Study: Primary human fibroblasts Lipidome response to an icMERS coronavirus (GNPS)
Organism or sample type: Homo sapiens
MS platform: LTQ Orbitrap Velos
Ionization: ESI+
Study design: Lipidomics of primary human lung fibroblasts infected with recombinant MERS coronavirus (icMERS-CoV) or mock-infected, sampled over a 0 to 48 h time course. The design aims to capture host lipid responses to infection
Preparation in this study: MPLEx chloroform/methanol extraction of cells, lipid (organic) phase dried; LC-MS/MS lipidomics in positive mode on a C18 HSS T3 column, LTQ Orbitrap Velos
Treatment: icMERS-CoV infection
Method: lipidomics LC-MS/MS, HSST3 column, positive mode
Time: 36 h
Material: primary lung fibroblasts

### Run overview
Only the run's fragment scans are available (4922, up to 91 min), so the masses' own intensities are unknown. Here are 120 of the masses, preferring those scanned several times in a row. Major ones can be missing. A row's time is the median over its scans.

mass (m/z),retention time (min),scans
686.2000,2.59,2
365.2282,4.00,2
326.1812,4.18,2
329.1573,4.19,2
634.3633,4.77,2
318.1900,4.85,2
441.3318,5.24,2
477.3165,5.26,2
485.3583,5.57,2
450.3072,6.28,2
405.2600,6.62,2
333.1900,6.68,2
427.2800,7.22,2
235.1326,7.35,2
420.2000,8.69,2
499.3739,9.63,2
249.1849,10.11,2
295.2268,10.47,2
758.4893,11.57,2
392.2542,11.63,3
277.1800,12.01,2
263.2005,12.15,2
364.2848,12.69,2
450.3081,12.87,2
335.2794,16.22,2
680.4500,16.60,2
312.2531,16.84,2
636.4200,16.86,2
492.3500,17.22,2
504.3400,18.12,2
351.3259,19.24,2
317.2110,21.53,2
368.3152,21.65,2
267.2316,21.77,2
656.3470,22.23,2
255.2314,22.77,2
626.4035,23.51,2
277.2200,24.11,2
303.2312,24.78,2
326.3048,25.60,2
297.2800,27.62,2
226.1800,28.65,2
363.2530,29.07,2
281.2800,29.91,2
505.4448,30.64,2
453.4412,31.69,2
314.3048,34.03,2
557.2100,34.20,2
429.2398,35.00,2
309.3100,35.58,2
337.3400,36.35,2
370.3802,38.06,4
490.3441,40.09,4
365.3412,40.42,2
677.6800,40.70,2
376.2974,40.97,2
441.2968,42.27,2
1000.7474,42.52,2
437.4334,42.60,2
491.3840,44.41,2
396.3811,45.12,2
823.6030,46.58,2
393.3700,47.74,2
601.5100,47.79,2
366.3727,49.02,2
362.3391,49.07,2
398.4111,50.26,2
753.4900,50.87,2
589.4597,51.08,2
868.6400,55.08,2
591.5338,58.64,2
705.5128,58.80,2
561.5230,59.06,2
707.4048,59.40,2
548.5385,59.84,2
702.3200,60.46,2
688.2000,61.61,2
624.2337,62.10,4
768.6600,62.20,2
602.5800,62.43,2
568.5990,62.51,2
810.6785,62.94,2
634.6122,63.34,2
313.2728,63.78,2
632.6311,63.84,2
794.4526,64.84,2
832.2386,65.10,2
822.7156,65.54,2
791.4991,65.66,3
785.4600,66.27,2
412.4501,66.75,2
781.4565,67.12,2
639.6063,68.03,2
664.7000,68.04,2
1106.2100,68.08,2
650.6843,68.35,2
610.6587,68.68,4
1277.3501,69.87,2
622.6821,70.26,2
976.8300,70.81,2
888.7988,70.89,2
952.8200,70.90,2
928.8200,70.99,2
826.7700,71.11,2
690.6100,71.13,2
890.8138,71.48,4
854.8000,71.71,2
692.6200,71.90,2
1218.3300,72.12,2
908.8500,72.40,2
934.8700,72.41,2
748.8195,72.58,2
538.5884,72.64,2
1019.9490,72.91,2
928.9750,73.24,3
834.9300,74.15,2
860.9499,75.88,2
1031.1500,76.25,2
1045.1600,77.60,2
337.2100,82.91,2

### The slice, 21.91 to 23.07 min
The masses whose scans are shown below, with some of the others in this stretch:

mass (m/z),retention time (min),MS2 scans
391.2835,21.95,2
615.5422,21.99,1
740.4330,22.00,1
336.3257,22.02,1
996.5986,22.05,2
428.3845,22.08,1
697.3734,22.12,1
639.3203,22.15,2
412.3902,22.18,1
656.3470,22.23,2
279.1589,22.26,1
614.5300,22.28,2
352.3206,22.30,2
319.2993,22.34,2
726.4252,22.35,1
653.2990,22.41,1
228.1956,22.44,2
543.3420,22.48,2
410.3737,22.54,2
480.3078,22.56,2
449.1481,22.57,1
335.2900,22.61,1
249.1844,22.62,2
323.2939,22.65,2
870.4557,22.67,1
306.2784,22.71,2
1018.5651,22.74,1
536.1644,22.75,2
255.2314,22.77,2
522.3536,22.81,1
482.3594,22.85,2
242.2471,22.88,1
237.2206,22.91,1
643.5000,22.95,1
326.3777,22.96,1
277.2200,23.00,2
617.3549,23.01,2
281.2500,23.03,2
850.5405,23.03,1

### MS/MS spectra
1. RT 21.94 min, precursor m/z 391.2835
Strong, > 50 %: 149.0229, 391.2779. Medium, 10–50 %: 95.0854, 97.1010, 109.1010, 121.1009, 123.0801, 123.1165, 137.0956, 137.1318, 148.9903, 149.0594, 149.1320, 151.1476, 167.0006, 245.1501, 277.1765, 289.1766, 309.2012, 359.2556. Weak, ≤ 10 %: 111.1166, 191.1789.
Tentative composition C24H39O4+. Confidence 0.80.
Fragment ions: 95.0854 = C7H11+; 97.1010 = C7H13+; 109.1010 = C8H13+; 111.1166 = C8H15+; 121.1009 = C9H13+; 123.0801 = C8H11O+; 123.1165 = C9H15+; 137.0956 = C9H13O+; 137.1318 = C10H17+; 149.0229 = C8H5O3+; 149.0594 = C9H9O2+; 149.1320 = C11H17+; 151.1476 = C11H19+; 191.1789 = C14H23+; 359.2556 = C23H35O3+

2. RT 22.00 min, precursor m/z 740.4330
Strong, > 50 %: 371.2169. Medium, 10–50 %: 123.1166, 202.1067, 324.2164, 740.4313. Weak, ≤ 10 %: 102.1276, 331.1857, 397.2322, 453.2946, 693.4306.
By mass alone: 123.1166 C9H15+. Tentative formulas, best first: C40H63NNaO10+, score 0.19. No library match.

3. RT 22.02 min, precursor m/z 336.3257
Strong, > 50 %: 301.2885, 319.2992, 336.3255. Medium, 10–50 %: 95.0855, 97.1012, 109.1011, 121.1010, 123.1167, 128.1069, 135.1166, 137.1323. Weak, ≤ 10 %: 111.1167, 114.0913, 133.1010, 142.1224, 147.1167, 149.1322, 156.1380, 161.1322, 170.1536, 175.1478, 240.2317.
Composition C22H42NO+; not identified further. Confidence 0.99.
Fragment ions: 95.0855 = C7H11+; 97.1012 = C7H13+; 109.1011 = C8H13+; 111.1167 = C8H15+; 114.0913 = C6H12NO+; 121.1010 = C9H13+; 123.1167 = C9H15+; 128.1069 = C7H14NO+; 133.1010 = C10H13+; 135.1166 = C10H15+; 137.1323 = C10H17+; 142.1224 = C8H16NO+; 147.1167 = C11H15+; 149.1322 = C11H17+; 156.1380 = C9H18NO+; 161.1322 = C12H17+; 170.1536 = C10H20NO+; 175.1478 = C13H19+; 240.2317 = C15H30NO+; 301.2885 = C22H37+; 319.2992 = C22H39O+; 336.3255 = precursor

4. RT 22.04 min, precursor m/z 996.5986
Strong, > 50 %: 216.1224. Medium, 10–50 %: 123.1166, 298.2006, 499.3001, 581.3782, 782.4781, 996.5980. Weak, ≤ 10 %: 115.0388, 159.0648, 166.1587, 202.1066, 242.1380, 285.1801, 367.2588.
By mass alone: 166.1587 C11H20N+, 123.1166 C9H15+. Formula: undetermined. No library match.

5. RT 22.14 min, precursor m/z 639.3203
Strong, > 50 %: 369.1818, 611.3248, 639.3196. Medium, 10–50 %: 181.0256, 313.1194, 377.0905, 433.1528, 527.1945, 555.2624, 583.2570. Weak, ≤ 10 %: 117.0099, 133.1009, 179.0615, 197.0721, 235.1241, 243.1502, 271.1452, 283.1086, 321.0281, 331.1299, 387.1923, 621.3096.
Precursor loses CO to 611.3248, C4H8 to 583.2570. By mass alone: 133.1009 C10H13+. Tentative formulas, best first: C42H43N2O4+, score 0.21. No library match.

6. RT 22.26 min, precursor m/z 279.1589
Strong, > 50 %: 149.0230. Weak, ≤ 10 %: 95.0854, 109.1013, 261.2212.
Level 2: Dibutyl phthalate | C16H22O4 | [M+H]+ | CCCCOC(=O)c1ccccc1C(=O)OCCCC Isomers are not excluded. Class: Benzenoids / Benzene and substituted derivatives.
Fragment ions: 95.0854 = C7H11+; 109.1013 = C8H13+; 149.0230 = C8H5O3+

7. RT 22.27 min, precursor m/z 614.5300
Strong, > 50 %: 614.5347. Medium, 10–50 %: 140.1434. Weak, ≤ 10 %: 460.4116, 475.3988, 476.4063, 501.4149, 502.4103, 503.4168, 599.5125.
Tentative composition C36H72NO6+. This scan alone may not settle the call. Confidence 0.57.
Fragment ions: 475.3988 = C27H55O6+; 501.4149 = C29H57O6+; 502.4103 = C28H56NO6+; 614.5347 = precursor

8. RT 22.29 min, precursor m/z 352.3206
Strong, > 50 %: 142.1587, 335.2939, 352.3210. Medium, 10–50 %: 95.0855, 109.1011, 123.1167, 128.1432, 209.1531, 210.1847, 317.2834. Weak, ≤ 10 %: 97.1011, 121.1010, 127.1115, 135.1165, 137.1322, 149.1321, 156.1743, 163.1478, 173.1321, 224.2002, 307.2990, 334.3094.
Composition C22H42NO2+; not identified further. Confidence 0.95.
Fragment ions: 95.0855 = C7H11+; 97.1011 = C7H13+; 109.1011 = C8H13+; 121.1010 = C9H13+; 123.1167 = C9H15+; 127.1115 = C8H15O+; 128.1432 = C8H18N+; 135.1165 = C10H15+; 137.1322 = C10H17+; 142.1587 = C9H20N+; 149.1321 = C11H17+; 156.1743 = C10H22N+; 163.1478 = C12H19+; 173.1321 = C13H17+; 209.1531 = C13H21O2+; 210.1847 = C13H24NO+; 224.2002 = C14H26NO+; 307.2990 = C21H39O+; 317.2834 = C22H37O+; 334.3094 = C22H40NO+; 335.2939 = C22H39O2+; 352.3210 = precursor

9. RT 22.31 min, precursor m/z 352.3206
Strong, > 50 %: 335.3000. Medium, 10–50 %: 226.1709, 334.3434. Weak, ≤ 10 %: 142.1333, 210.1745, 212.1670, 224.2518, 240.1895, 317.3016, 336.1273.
Composition C22H42NO2+; not identified further. This scan alone may not settle the call. Much of the strong signal is not assigned to this ion.

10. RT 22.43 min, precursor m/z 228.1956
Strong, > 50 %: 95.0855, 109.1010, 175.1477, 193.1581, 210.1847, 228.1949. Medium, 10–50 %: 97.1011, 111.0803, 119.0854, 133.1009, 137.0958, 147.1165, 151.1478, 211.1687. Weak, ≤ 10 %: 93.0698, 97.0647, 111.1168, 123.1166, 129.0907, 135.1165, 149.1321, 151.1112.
Composition C13H26NO2+; not identified further. Confidence 1.00. Likely class: Fatty Acyls.
Fragment ions: 93.0698 = C7H9+; 95.0855 = C7H11+; 97.0647 = C6H9O+; 97.1011 = C7H13+; 109.1010 = C8H13+; 111.0803 = C7H11O+; 111.1168 = C8H15+; 119.0854 = C9H11+; 123.1166 = C9H15+; 129.0907 = C7H13O2+; 133.1009 = C10H13+; 135.1165 = C10H15+; 147.1165 = C11H15+; 149.1321 = C11H17+; 151.1112 = C10H15O+; 151.1478 = C11H19+; 175.1477 = C13H19+; 193.1581 = C13H21O+; 210.1847 = C13H24NO+; 211.1687 = C13H23O2+; 228.1949 = precursor

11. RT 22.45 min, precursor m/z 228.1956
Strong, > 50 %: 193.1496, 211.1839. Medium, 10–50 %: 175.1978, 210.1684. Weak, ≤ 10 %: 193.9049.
Tentative composition C13H26NO2+. Much of the strong signal is not assigned to this ion.

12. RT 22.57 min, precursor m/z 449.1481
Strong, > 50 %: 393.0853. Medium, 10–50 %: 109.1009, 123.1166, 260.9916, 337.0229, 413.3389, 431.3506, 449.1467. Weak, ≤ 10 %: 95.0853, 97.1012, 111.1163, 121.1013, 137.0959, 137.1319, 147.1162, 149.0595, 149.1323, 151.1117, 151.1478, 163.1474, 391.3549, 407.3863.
Precursor loses C4H8 to 393.0853. By mass alone: 151.1478 C11H19+, 147.1162 C11H15+, 123.1166 C9H15+, 111.1163 C8H15+, 109.1009 C8H13+, 97.1012 C7H13+, 95.0853 C7H11+. Formula: undetermined. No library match.

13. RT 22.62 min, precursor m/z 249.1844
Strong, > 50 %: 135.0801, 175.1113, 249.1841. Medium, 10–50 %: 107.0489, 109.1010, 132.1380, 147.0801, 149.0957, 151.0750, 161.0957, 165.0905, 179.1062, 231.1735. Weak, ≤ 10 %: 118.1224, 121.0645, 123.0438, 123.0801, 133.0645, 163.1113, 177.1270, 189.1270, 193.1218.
Likely formula C16H24O2 ([M+H]+, ion C16H25O2+). Confidence 0.96.
Fragment ions: 107.0489 = C7H7O+; 109.1010 = C8H13+; 121.0645 = C8H9O+; 123.0438 = C7H7O2+; 123.0801 = C8H11O+; 133.0645 = C9H9O+; 135.0801 = C9H11O+; 147.0801 = C10H11O+; 149.0957 = C10H13O+; 151.0750 = C9H11O2+; 161.0957 = C11H13O+; 163.1113 = C11H15O+; 165.0905 = C10H13O2+; 175.1113 = C12H15O+; 177.1270 = C12H17O+; 179.1062 = C11H15O2+; 189.1270 = C13H17O+; 193.1218 = C12H17O2+; 231.1735 = C16H23O+; 249.1841 = precursor

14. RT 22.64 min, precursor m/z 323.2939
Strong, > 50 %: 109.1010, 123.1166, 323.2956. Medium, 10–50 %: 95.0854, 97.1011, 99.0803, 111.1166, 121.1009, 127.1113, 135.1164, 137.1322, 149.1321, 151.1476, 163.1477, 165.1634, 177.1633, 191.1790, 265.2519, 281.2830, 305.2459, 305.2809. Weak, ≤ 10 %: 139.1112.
Tentative composition C21H39O2+. Confidence 0.79.
Fragment ions: 95.0854 = C7H11+; 97.1011 = C7H13+; 99.0803 = C6H11O+; 109.1010 = C8H13+; 111.1166 = C8H15+; 121.1009 = C9H13+; 123.1166 = C9H15+; 127.1113 = C8H15O+; 135.1164 = C10H15+; 137.1322 = C10H17+; 139.1112 = C9H15O+; 149.1321 = C11H17+; 151.1476 = C11H19+; 163.1477 = C12H19+; 165.1634 = C12H21+; 177.1633 = C13H21+; 191.1790 = C14H23+; 265.2519 = C18H33O+; 281.2830 = C19H37O+; 305.2809 = C21H37O+; 323.2956 = precursor

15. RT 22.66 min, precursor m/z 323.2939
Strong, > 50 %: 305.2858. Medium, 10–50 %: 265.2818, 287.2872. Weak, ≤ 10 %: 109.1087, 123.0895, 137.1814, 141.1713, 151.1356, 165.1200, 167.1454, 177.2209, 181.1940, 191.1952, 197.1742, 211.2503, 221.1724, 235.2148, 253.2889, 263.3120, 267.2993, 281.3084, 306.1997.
Likely formula C21H38O2 ([M+H]+, ion C21H39O2+). Confidence 0.77.
Fragment ions: 181.1940 = C13H25+; 253.2889 = C18H37+; 305.2858 = C21H37O+

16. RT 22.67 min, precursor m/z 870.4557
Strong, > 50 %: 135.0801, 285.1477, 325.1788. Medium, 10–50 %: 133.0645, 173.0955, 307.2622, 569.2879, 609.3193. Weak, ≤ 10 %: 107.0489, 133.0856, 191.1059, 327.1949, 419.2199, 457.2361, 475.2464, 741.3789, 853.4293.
Likely formula C54H60O9 ([M+NH4]+, ion C54H64NO9+). Confidence 0.82. Likely class: Benzene and substituted derivatives.
Chance of each structure for C54H60O9 [M+NH4]+: CC1(C)c2ccc(cc2)OCC(O)COc2ccc(cc2)C(C)(C)c2ccc(cc2)OCC(O)COc2ccc(cc2)C(C)(C)c2ccc(cc2)OCC(O)COc2ccc1cc2 16%; CC(C)(c1ccc(O)cc1)c1ccc(OCC(O)COc2ccc(C(C)(C)c3ccc(OCC(O)COc4ccc(C(C)(C)c5ccc(OCC6CO6)cc5)cc4)cc3)cc2)cc1 (in silico) 6%; C=C(C)c1ccccc1OCC(O)COc1ccc(C(C)(C)c2ccc(OCC(O)COc3ccc(C(C)(C)c4ccc(OCC(O)COc5ccccc5)cc4)cc3)cc2)cc1 (in silico) 3%; not listed 75%
Fragment ions: 107.0489 = C7H7O+; 133.0645 = C9H9O+; 135.0801 = C9H11O+; 173.0955 = C12H13O+; 191.1059 = C12H15O2+; 285.1477 = C18H21O3+; 307.2622 = C20H35O2+; 325.1788 = C21H25O3+; 419.2199 = C27H31O4+; 457.2361 = C30H33O4+; 569.2879 = C36H41O6+; 609.3193 = C39H45O6+; 853.4293 = C54H61O9+

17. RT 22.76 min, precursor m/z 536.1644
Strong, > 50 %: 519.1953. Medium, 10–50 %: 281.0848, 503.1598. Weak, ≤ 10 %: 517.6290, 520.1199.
Likely siloxane background ion. This scan alone may not settle the call. Confidence 0.93.

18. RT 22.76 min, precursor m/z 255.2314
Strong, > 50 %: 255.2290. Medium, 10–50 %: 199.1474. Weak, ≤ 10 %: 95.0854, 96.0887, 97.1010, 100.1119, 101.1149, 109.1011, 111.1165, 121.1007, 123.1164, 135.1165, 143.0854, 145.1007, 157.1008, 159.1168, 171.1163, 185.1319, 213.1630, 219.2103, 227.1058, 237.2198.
Likely formula C16H30O2 ([M+H]+, ion C16H31O2+).

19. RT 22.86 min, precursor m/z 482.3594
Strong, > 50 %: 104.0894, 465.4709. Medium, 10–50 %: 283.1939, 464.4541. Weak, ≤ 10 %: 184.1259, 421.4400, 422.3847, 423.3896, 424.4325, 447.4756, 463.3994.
Composition C24H53NO6P+; not identified further. This scan alone may not settle the call. Much of the strong signal is not assigned to this ion.

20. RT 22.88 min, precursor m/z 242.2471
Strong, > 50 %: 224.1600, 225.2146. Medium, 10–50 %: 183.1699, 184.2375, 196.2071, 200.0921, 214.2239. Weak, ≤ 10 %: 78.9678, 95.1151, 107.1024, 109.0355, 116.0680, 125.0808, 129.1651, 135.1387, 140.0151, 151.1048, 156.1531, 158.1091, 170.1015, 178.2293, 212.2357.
Tentative composition C15H32NO+. This scan alone may not settle the call.

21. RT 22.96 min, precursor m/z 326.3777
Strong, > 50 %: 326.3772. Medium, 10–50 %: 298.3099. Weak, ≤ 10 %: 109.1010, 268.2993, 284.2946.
Tentative composition C22H48N+. This scan alone may not settle the call.

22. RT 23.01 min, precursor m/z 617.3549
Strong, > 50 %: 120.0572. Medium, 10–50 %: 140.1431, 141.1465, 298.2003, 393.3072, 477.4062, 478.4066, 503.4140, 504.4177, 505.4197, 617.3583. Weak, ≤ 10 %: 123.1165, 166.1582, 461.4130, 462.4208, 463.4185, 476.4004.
By mass alone: 140.1431 C9H18N+, 123.1165 C9H15+. Formula: undetermined. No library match.

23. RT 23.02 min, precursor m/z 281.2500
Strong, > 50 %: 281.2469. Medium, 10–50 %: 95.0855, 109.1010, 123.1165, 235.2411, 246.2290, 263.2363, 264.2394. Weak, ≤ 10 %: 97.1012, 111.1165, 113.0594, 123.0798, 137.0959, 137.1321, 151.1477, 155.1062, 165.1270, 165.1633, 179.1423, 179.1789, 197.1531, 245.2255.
Likely formula C18H32O2 ([M+H]+, ion C18H33O2+). Confidence 0.95.
Fragment ions: 95.0855 = C7H11+; 97.1012 = C7H13+; 109.1010 = C8H13+; 111.1165 = C8H15+; 113.0594 = C6H9O2+; 123.0798 = C8H11O+; 123.1165 = C9H15+; 137.0959 = C9H13O+; 137.1321 = C10H17+; 151.1477 = C11H19+; 155.1062 = C9H15O2+; 165.1270 = C11H17O+; 165.1633 = C12H21+; 179.1423 = C12H19O+; 179.1789 = C13H23+; 197.1531 = C12H21O2+; 235.2411 = C17H31+; 245.2255 = C18H29+; 263.2363 = C18H31O+; 281.2469 = precursor

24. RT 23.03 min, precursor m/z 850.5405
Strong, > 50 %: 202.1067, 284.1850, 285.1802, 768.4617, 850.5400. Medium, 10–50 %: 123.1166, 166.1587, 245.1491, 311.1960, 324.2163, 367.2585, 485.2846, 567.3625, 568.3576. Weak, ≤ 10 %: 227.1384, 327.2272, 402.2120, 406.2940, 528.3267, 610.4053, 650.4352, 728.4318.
By mass alone: 166.1587 C11H20N+, 123.1166 C9H15+. Formula: undetermined. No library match.

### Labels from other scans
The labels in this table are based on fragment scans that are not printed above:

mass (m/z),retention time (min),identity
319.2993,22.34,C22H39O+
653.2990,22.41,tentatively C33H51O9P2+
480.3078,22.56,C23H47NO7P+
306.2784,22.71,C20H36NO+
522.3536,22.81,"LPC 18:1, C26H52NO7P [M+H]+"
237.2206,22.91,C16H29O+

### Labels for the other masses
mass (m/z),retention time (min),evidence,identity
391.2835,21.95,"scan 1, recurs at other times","tentatively C24H39O4+ (perhaps background, or a peak's tail)"
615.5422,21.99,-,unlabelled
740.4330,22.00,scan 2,unlabelled
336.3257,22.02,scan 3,C22H42NO+
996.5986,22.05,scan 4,unlabelled
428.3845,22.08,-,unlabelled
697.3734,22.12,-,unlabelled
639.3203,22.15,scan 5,unlabelled
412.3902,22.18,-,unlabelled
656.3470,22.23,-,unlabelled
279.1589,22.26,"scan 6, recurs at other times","putatively Dibutyl phthalate or an isomer, C16H22O4 [M+H]+, usually a lab contaminant (perhaps background, or a peak's tail)"
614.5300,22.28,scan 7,tentatively C36H72NO6+
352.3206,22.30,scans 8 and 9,C22H42NO2+
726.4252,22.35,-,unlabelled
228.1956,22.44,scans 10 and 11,C13H26NO2+
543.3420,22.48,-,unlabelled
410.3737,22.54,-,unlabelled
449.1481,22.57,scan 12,unlabelled
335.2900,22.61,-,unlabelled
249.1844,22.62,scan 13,probably C16H24O2 [M+H]+
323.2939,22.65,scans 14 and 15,probably C21H38O2 [M+H]+
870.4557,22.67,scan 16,probably C54H60O9 [M+NH4]+
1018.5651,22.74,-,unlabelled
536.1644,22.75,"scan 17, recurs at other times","probably a siloxane background ion (perhaps background, or a peak's tail)"
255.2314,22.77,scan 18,probably C16H30O2 [M+H]+
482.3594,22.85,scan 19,probably C24H53NO6P+ (the spectrum may be mixed)
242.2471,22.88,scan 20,tentatively C15H32NO+
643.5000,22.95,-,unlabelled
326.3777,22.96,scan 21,tentatively C22H48N+
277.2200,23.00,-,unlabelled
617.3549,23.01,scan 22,unlabelled
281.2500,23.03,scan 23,probably C18H32O2 [M+H]+
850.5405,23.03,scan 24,unlabelled